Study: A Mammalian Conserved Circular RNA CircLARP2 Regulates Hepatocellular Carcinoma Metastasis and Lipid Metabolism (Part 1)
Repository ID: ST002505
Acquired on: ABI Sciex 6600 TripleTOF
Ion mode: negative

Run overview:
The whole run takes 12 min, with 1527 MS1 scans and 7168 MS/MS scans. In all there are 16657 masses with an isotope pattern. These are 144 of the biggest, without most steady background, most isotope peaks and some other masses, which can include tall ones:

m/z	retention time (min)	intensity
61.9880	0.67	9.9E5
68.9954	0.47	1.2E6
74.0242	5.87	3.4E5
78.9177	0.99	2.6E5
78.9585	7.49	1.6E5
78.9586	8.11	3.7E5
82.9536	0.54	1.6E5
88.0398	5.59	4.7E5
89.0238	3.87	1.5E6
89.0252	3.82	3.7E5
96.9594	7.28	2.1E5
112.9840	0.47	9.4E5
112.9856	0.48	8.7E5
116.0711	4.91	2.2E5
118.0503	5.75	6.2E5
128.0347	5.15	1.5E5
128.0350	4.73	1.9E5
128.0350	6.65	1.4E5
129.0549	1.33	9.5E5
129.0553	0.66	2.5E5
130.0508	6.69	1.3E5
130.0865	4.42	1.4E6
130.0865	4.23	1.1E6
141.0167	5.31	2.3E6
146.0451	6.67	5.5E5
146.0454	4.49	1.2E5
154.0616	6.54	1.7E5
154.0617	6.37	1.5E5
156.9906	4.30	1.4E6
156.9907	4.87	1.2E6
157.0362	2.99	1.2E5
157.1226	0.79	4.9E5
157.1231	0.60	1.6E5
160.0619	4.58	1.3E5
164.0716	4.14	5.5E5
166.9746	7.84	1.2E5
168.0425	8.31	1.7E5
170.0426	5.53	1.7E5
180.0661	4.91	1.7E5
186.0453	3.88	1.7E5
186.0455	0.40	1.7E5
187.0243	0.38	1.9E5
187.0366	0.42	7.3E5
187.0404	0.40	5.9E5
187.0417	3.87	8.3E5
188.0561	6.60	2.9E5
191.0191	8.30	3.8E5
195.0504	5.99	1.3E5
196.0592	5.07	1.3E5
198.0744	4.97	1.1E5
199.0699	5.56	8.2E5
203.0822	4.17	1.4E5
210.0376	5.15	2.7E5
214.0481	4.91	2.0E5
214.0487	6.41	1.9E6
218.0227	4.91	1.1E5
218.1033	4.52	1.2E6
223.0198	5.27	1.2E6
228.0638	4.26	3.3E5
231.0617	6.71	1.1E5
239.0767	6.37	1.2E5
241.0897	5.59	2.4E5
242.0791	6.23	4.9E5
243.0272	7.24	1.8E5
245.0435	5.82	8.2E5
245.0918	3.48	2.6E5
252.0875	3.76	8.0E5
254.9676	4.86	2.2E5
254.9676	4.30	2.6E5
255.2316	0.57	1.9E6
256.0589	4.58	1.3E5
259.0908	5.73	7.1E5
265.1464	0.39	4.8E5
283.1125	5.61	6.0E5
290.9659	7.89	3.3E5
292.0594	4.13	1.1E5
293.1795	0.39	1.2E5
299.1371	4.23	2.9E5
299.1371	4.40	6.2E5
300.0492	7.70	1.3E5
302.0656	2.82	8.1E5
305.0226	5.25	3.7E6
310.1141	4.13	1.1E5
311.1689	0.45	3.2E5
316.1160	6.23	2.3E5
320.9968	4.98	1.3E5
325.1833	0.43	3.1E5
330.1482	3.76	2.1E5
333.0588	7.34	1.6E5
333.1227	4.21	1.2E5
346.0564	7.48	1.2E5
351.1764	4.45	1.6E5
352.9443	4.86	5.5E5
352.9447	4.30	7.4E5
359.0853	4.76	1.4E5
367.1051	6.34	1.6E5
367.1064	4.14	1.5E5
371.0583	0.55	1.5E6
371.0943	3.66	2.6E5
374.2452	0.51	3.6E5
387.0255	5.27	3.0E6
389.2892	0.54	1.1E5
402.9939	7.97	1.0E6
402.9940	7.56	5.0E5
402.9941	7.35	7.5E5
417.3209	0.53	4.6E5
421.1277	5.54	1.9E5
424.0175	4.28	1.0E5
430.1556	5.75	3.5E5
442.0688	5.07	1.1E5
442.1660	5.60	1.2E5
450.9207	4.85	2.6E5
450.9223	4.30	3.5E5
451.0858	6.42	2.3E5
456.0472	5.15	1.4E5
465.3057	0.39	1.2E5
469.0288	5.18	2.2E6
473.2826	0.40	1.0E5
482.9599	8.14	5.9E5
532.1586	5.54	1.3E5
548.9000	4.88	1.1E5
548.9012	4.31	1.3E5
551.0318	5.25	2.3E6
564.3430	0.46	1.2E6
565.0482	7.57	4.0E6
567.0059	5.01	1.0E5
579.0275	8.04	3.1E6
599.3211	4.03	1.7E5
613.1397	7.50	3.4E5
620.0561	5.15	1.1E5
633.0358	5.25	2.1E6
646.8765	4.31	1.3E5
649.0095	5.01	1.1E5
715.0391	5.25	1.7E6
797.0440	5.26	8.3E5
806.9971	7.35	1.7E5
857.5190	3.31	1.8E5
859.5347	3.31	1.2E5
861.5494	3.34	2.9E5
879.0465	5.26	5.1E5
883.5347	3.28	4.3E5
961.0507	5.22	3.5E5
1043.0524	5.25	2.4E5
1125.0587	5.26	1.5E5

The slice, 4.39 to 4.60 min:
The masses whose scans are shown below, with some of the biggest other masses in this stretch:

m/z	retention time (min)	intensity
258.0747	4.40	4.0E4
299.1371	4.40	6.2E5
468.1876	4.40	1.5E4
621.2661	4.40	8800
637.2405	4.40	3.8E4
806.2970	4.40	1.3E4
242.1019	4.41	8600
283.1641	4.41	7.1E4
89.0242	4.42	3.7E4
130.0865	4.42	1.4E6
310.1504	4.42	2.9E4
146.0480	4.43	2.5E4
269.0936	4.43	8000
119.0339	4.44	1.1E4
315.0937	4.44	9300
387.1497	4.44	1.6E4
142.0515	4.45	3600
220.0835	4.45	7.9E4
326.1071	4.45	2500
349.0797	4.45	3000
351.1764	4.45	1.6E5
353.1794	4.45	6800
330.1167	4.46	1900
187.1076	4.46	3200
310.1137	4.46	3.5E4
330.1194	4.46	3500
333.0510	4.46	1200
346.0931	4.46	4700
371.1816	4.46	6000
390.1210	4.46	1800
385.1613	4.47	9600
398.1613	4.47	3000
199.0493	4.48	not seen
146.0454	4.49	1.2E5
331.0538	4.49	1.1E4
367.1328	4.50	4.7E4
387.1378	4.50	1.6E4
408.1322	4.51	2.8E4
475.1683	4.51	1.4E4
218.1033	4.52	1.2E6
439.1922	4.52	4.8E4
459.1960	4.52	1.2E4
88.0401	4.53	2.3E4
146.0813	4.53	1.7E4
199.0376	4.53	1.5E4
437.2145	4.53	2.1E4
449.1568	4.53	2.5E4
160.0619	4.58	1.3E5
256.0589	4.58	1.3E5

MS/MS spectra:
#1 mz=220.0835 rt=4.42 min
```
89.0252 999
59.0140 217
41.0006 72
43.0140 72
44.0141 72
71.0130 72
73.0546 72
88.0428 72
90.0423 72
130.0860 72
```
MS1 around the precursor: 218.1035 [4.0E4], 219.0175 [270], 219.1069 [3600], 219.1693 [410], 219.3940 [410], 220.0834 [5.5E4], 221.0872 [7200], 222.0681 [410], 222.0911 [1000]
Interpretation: C8H14NO6-; most likely C8H15NO6 as [M-H]-. No structure assigned.
Fragment ions:
44.0141: CH2NO-
59.0140: C2H3O2-
71.0130: C3H3O2-
89.0252: C3H5O3-
130.0860: C6H12NO2- (loss of C2H2O4)
Possible structures for C8H15NO6 [M-H]- (probability):
N-Acetyl-D-Mannosamine, CC(=O)NC(C=O)C(O)C(O)C(O)CO (35%)
3-acetyl-2-amino-3,4,5,6-tetrahydroxyhexanal, CC(=O)C(O)(C(N)C=O)C(O)C(O)CO (4%)
CC(=O)NC(C(O)C=O)C(O)C(O)CO (3%)
none of these (58%)

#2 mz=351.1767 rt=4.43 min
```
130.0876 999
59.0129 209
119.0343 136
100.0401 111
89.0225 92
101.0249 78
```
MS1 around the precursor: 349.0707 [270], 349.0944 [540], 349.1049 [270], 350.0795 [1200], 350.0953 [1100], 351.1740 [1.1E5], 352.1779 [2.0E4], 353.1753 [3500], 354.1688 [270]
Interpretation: Ion formula probably C14H27N2O8-.
Fragment ions:
59.0129: C2H3O2-
100.0401: C4H6NO2-
101.0249: C4H5O3-
119.0343: C4H7O4-
130.0876: C6H12NO2-

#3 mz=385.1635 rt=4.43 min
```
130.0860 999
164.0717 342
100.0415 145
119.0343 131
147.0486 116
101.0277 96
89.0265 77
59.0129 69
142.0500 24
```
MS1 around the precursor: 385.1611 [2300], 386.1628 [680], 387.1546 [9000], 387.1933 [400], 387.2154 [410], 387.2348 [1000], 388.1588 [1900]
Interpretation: Low-mass fragments fit 100.0415 C4H6NO2-, 59.0129 C2H3O2-. No formula scored well. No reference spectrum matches.

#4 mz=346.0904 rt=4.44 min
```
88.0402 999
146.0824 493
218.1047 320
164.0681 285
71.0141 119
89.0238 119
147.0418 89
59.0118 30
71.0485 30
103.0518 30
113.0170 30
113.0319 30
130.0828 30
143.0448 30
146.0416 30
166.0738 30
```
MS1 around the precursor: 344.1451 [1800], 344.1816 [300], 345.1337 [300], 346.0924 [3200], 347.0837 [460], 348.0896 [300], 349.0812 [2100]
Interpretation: Ion formula probably C11H21ClNO9-. This ion alone may not settle the call.
Fragment ions:
71.0141: C3H3O2-
88.0402: C3H6NO2-
89.0238: C3H5O3-
146.0824: C6H12NO3-
218.1047: C9H16NO5-

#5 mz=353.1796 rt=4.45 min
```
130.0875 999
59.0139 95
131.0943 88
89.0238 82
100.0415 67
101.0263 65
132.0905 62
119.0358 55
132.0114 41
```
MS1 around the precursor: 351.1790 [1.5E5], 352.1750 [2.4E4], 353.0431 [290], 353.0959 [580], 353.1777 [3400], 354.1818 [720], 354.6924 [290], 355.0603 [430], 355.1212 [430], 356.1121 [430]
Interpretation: Low-mass fragments fit 100.0415 C4H6NO2-, 89.0238 C3H5O3-, 59.0139 C2H3O2-. No formula scored well. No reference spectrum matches.

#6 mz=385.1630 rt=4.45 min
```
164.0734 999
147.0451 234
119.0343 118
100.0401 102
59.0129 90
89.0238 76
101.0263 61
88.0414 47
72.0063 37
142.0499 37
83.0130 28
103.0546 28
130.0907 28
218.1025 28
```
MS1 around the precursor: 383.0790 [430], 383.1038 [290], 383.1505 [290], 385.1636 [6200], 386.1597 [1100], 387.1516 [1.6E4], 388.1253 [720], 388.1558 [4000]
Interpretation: Ion formula probably C17H25N2O8-. Much of the strong signal is not assigned to this ion.

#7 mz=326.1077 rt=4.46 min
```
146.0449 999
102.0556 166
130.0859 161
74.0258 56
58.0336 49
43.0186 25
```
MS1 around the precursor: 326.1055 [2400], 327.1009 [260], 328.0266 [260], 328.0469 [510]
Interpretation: Ion formula probably C11H20NO10-. This ion alone may not settle the call.
Fragment ions:
74.0258: C2H4NO2-
102.0556: C4H8NO2-
130.0859: C6H12NO2-
146.0449: C5H8NO4-

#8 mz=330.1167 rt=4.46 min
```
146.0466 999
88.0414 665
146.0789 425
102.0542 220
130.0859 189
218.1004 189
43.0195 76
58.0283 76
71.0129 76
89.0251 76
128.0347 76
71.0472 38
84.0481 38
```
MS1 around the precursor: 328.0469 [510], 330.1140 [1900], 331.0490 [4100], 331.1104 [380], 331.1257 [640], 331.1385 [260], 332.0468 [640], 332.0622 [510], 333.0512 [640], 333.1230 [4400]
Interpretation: Low-mass fragments fit 88.0414 C3H6NO2-, 71.0129 C3H3O2-, 43.0195 C2H3O-. No formula scored well. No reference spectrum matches.

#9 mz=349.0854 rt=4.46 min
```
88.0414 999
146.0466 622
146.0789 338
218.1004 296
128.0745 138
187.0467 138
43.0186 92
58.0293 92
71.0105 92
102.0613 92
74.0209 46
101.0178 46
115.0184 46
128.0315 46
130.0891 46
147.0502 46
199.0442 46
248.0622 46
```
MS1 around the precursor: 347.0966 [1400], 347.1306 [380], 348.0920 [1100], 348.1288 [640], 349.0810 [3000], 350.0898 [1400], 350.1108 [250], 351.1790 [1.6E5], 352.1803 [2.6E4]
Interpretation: Low-mass fragments fit 88.0414 C3H6NO2-, 58.0293 C2H4NO-, 43.0186 C2H3O-. No formula scored well. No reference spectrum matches.

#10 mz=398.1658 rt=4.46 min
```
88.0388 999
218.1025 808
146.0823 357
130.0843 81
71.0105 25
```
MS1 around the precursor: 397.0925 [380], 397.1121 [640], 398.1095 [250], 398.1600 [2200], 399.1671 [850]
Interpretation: Losses from the precursor: C6H12O6 to 218.1025. Low-mass fragments fit 146.0823 C6H12NO3-. No formula scored well. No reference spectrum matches.

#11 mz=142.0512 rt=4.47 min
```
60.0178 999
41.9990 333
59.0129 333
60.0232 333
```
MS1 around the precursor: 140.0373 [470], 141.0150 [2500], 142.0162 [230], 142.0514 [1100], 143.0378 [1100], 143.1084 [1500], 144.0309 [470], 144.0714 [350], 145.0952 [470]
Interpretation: Ion formula probably C6H8NO3-. A better scan would help confirm this. Much of the strong signal is not assigned to this ion.

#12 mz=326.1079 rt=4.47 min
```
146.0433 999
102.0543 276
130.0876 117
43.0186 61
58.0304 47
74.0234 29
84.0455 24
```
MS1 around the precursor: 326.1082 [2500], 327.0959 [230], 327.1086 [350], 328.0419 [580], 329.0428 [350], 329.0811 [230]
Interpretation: Ion formula probably C11H20NO10-. This ion alone may not settle the call.

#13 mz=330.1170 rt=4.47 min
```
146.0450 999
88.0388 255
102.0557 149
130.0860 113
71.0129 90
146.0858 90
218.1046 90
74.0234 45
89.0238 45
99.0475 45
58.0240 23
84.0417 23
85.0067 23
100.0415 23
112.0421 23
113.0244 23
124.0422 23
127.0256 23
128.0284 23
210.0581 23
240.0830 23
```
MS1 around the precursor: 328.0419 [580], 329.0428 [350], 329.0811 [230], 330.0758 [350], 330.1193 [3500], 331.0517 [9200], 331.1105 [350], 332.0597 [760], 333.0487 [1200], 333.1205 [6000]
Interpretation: Low-mass fragments fit 102.0557 C4H8NO2-, 71.0129 C3H3O2-. No formula scored well. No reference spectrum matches.

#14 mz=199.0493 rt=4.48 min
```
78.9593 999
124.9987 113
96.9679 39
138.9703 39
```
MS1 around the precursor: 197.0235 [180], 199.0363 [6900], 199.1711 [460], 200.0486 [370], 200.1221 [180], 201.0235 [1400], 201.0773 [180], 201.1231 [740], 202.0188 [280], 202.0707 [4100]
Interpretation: Ion formula probably C4H12N2O5P-.
Fragment ions:
78.9593: O3P-

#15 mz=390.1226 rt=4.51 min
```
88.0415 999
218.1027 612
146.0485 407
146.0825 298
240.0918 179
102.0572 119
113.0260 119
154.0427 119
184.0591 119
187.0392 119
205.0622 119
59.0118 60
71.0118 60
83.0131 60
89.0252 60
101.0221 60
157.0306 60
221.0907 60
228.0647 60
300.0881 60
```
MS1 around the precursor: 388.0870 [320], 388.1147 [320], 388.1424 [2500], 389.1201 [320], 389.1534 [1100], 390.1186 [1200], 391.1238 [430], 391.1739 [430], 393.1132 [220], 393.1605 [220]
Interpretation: Low-mass fragments fit 146.0825 C6H12NO3-, 102.0572 C4H8NO2-, 88.0415 C3H6NO2-. No formula scored well. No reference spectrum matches.

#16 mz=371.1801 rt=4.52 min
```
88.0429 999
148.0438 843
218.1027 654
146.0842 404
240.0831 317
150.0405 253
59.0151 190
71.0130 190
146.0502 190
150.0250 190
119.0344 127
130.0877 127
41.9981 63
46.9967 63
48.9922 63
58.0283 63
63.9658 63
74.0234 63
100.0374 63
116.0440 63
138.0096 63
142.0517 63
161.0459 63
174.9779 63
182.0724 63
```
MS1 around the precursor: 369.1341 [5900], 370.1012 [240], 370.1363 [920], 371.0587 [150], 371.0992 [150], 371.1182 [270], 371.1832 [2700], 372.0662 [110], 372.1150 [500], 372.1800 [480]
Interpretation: Low-mass fragments fit 74.0234 C2H4NO2-, 71.0130 C3H3O2-, 59.0151 C2H3O2-. No formula scored well. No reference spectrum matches.

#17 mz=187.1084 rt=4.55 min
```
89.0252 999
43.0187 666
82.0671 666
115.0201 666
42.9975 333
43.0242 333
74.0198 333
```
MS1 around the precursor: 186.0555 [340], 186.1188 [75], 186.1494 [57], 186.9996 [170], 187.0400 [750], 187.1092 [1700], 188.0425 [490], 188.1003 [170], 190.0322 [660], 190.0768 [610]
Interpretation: Ion formula probably C8H15N2O3-.
Fragment ions:
43.0187: C2H3O-
82.0671: C5H8N-
89.0252: C3H5O3- (loss of C5H10N2)

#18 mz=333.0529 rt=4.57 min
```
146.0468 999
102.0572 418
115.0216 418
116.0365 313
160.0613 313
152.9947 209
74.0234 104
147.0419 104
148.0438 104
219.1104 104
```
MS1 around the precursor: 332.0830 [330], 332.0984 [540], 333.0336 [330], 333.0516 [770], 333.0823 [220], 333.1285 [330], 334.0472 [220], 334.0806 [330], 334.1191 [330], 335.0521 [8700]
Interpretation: Low-mass fragments fit 102.0572 C4H8NO2-, 74.0234 C2H4NO2-. No formula scored well. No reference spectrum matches. The spectrum may be mixed.

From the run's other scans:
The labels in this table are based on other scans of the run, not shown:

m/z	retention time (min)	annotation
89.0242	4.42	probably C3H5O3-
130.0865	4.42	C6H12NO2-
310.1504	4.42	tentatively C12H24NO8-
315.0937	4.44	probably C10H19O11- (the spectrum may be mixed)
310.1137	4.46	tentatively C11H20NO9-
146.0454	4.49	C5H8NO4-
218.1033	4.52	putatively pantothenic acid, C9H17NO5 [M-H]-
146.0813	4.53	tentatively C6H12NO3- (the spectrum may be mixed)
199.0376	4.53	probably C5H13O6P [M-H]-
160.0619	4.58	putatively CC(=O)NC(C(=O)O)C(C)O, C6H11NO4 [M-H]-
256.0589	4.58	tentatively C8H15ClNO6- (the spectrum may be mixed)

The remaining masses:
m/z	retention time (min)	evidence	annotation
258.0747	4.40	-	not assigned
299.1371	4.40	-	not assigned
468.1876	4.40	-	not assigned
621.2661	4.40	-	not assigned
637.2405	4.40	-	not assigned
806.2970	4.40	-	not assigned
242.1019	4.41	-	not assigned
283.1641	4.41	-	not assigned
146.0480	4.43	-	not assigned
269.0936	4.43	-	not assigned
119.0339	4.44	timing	probably an in-source fragment of the molecule that gives 351.1764 (tentatively C14H27N2O8-)
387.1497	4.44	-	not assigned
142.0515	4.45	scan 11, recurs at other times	tentatively C6H8NO3- (the spectrum may be mixed) (perhaps background, or a peak's tail)
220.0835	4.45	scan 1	probably C8H15NO6 [M-H]-
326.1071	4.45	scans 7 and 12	tentatively C11H20NO10-
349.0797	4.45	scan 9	not assigned
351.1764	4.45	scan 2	tentatively C14H27N2O8-
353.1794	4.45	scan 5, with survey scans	probably an isotope peak of 351.1764
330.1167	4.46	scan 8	not assigned
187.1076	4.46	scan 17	tentatively C8H15N2O3-
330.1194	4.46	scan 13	not assigned
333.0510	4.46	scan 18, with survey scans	probably an isotope peak of 331.0538
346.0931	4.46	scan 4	tentatively C11H21ClNO9-
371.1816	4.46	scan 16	not assigned
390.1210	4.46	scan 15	not assigned
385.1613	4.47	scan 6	tentatively C17H25N2O8- (the spectrum may be mixed)
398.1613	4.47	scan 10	not assigned
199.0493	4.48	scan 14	tentatively C4H12N2O5P- (not in the survey scan, so doubtful)
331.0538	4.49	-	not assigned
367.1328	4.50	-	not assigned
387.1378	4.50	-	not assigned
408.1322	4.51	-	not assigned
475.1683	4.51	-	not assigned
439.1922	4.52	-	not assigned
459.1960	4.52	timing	probably [2M+Na-2H]- of the molecule that gives 218.1033 (putatively pantothenic acid)
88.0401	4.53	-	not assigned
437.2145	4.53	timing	probably [2M-H]- of the molecule that gives 218.1033 (putatively pantothenic acid)
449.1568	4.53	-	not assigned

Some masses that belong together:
- At 4.52 min, 3 masses probably come from one molecule, putatively pantothenic acid (C9H17NO5): 218.1033 [M-H]-, 437.2145 [2M-H]- and 459.1960 [2M+Na-2H]-.